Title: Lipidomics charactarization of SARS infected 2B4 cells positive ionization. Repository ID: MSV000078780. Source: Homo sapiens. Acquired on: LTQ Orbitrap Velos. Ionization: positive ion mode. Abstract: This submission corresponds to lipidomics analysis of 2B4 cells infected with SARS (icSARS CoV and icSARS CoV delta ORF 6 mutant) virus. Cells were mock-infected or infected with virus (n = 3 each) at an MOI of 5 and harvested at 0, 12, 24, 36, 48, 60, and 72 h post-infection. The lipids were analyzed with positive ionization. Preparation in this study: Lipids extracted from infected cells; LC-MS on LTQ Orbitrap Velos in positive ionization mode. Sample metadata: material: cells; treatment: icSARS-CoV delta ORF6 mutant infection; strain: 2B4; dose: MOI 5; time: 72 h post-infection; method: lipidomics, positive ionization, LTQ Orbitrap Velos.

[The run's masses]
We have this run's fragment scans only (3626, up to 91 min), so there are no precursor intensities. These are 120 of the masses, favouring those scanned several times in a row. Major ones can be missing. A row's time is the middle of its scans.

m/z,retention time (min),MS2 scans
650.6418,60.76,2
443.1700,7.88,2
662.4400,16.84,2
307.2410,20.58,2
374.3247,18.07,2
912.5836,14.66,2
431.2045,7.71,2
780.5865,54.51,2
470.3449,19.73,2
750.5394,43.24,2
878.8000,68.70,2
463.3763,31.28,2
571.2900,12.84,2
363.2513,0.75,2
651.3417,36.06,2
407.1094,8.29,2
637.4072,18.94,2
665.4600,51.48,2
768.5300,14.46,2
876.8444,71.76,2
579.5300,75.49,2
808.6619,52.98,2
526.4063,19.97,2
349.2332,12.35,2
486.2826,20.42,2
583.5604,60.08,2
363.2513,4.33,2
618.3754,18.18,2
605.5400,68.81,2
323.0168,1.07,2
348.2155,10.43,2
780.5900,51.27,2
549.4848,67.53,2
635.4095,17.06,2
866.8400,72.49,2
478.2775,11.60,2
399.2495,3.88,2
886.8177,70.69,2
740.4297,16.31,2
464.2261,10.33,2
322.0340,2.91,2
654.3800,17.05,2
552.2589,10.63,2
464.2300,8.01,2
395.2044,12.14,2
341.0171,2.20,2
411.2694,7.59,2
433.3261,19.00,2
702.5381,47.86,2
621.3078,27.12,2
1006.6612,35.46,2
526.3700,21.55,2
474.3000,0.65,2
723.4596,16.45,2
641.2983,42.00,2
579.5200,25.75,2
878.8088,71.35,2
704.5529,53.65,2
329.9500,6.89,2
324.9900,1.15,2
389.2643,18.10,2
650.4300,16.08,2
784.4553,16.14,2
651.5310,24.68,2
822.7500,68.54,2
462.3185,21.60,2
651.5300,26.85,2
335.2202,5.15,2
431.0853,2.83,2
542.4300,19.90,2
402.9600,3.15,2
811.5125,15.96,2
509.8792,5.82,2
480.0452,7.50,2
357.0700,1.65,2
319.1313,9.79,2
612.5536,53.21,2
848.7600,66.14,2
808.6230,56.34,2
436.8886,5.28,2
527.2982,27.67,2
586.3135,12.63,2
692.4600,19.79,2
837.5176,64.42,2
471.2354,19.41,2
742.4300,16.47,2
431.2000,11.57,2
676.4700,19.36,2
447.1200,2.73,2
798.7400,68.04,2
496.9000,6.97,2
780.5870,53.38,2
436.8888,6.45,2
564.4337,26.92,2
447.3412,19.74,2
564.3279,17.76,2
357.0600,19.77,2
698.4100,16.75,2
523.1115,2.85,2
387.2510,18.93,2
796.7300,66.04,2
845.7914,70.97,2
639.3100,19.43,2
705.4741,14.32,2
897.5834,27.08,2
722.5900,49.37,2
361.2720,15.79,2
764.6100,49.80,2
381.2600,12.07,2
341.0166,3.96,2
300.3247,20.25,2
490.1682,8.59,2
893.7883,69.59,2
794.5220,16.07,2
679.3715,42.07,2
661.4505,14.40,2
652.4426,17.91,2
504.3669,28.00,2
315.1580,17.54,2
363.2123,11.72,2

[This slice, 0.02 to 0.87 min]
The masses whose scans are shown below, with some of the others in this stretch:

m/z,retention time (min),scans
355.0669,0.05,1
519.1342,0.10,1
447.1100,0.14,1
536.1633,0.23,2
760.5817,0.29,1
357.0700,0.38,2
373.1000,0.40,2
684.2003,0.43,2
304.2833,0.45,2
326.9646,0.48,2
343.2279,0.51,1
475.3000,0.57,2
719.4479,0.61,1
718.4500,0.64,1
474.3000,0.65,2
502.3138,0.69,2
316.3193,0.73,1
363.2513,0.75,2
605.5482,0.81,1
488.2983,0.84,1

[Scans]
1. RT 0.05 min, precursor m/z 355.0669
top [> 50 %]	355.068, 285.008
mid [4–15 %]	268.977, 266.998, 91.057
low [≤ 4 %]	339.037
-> Likely siloxane background ion.

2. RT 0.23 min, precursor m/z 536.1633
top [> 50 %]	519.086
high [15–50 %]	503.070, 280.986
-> Likely siloxane background ion. A better scan would help confirm this.

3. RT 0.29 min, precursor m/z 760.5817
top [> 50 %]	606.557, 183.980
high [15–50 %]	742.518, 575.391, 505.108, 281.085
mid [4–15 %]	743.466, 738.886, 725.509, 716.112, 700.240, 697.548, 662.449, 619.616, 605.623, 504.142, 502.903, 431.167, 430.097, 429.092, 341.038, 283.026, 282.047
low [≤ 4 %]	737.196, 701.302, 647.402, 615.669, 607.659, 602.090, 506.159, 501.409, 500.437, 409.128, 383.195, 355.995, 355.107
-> The ion is C42H83NO8P+.

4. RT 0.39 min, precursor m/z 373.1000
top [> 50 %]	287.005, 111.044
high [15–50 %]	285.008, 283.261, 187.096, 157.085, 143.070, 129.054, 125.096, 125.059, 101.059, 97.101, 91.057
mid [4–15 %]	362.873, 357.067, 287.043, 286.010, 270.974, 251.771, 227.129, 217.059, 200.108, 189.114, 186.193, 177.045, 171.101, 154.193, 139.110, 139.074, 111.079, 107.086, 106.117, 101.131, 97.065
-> Fragments with one fitting formula: 171.101 C9H15O3+, 143.070 C7H11O3+, 129.054 C6H9O3+, 125.096 C8H13O+, 125.059 C7H9O2+, 111.044 C6H7O2+, 107.086 C8H11+, 101.059 C5H9O2+, 97.101 C7H13+, 97.065 C6H9O+. Formula: undetermined. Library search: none.

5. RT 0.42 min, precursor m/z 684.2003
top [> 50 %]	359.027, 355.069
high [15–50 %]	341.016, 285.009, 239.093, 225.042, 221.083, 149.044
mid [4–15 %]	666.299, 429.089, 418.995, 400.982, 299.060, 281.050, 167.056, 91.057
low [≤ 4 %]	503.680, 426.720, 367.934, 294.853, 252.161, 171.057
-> Likely siloxane background ion.

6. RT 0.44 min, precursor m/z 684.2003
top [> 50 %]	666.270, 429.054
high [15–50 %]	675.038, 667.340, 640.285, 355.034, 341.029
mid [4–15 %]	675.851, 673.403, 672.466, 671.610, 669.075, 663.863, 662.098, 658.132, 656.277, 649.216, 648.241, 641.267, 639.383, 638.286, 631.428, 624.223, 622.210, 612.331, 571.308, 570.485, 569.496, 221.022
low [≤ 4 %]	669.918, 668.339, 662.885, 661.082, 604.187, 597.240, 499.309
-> Likely siloxane background ion. A better scan would help confirm this.

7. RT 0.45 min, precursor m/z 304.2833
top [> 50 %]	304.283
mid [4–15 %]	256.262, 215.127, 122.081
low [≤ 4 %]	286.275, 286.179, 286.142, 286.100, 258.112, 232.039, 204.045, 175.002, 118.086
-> The ion is C17H38NO3+.
Peaks: m/z 304.283 C17H38NO3+ (precursor); m/z 256.262 C16H34NO+; m/z 122.081 C4H12NO3+; m/z 118.086 C5H12NO2+

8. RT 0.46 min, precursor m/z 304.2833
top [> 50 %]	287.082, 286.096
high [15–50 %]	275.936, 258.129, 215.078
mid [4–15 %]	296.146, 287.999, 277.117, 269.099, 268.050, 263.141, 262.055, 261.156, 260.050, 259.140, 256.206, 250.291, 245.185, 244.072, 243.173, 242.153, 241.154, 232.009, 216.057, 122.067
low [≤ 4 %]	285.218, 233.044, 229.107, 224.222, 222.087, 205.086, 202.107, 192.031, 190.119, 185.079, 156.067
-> The ion is C17H38NO3+. A better scan would help confirm this. Some main peaks are unassigned, so the spectrum may be mixed.

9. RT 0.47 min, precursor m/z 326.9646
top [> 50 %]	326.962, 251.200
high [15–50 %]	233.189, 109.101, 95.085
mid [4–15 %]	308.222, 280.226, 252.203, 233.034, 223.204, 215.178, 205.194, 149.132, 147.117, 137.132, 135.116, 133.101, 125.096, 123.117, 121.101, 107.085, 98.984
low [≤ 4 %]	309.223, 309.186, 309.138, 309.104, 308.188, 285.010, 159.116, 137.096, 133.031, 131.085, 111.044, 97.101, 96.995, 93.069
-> Fragments with one fitting formula: 125.096 C8H13O+, 123.117 C9H15+, 121.101 C9H13+, 109.101 C8H13+, 107.085 C8H11+, 95.085 C7H11+. Formula: undetermined. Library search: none.

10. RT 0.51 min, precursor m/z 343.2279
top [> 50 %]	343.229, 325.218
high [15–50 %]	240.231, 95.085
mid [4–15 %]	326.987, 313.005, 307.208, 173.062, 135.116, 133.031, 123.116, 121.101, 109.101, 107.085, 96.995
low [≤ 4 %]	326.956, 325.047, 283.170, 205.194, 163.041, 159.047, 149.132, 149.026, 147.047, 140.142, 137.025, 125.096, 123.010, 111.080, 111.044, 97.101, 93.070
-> Losses from the precursor: H2O to 325.218. Fragments with one fitting formula: 135.116 C10H15+, 123.116 C9H15+, 121.101 C9H13+, 109.101 C8H13+, 107.085 C8H11+, 95.085 C7H11+. Candidate ion formulas, none certain: C19H35O3S+, score 0.42. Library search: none.

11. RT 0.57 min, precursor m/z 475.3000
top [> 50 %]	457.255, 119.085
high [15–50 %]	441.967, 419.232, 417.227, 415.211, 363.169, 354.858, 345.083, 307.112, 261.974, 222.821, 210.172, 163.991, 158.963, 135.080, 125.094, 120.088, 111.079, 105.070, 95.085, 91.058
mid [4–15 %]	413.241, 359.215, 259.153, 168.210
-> Fragments with one fitting formula: 135.080 C9H11O+, 119.085 C9H11+, 105.070 C8H9+, 95.085 C7H11+. Formula: undetermined. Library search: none.

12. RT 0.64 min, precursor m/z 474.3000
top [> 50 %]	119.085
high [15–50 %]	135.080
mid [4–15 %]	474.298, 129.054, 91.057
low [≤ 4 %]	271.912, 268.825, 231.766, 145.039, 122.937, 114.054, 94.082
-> Fragments with one fitting formula: 135.080 C9H11O+, 119.085 C9H11+. Formula: undetermined. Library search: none.

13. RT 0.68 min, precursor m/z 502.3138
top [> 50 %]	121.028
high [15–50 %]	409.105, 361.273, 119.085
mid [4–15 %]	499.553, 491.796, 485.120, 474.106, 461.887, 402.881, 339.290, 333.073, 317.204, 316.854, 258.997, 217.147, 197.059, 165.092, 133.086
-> Fragments with one fitting formula: 133.086 C6H13O3+, 119.085 C9H11+. Formula: undetermined. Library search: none.

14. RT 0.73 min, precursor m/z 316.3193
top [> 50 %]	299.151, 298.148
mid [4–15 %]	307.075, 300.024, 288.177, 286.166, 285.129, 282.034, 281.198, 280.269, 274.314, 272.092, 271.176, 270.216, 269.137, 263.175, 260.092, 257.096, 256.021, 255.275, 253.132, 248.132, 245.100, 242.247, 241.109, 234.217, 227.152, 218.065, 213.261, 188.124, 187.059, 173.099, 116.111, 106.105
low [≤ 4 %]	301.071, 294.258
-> Tentative composition C19H42NO2+. Some main peaks are unassigned, so the spectrum may be mixed.

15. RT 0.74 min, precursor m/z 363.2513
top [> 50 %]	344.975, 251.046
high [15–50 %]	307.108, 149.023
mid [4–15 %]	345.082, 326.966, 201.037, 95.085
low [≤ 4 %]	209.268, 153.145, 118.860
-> Tentative composition C22H35O4+. Some main peaks are unassigned, so the spectrum may be mixed.

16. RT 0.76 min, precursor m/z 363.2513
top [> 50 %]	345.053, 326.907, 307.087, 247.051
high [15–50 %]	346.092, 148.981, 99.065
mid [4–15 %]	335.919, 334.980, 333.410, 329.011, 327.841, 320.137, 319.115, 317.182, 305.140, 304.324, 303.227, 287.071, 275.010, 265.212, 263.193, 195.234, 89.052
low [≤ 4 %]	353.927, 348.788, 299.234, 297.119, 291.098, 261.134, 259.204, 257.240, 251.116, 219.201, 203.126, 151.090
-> Tentative composition C22H35O4+. A better scan would help confirm this. Some main peaks are unassigned, so the spectrum may be mixed.

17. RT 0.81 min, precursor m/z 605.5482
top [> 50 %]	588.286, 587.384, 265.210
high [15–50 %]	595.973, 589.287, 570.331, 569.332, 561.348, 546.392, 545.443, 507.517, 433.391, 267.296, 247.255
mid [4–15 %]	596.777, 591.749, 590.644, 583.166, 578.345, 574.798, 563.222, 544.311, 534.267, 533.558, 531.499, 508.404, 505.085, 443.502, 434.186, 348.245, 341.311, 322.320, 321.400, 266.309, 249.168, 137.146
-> The ion is C39H73O4+. A better scan would help confirm this. Some main peaks are unassigned, so the spectrum may be mixed.

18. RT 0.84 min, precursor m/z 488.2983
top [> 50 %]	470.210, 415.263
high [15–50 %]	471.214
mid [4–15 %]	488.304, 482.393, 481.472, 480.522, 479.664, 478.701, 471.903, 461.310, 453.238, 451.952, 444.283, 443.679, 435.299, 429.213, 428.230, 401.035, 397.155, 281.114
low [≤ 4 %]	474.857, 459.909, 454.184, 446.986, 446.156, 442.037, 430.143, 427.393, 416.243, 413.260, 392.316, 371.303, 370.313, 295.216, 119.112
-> Tentative composition C28H42NO6+. A better scan would help confirm this. Some main peaks are unassigned, so the spectrum may be mixed.

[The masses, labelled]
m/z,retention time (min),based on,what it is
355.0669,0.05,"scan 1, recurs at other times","probably a siloxane background ion (perhaps background, or a peak's tail)"
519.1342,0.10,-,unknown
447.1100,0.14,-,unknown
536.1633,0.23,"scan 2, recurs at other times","probably a siloxane background ion (perhaps background, or a peak's tail)"
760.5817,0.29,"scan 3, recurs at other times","probably C42H83NO8P+ (perhaps background, or a peak's tail)"
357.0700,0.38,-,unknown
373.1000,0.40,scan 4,unknown
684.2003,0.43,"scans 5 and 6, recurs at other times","probably a siloxane background ion (perhaps background, or a peak's tail)"
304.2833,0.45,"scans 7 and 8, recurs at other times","C17H38NO3+ (perhaps background, or a peak's tail)"
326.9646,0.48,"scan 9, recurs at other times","unknown (perhaps background, or a peak's tail)"
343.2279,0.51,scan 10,unknown
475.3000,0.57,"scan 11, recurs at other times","unknown (perhaps background, or a peak's tail)"
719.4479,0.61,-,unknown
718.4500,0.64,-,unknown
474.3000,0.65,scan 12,unknown
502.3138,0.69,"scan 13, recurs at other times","unknown (perhaps background, or a peak's tail)"
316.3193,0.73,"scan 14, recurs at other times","tentatively C19H42NO2+ (the spectrum may be mixed) (perhaps background, or a peak's tail)"
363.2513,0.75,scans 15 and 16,tentatively C22H35O4+ (the spectrum may be mixed)
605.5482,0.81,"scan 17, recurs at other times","probably C39H73O4+ (the spectrum may be mixed) (perhaps background, or a peak's tail)"
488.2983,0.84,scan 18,tentatively C28H42NO6+ (the spectrum may be mixed)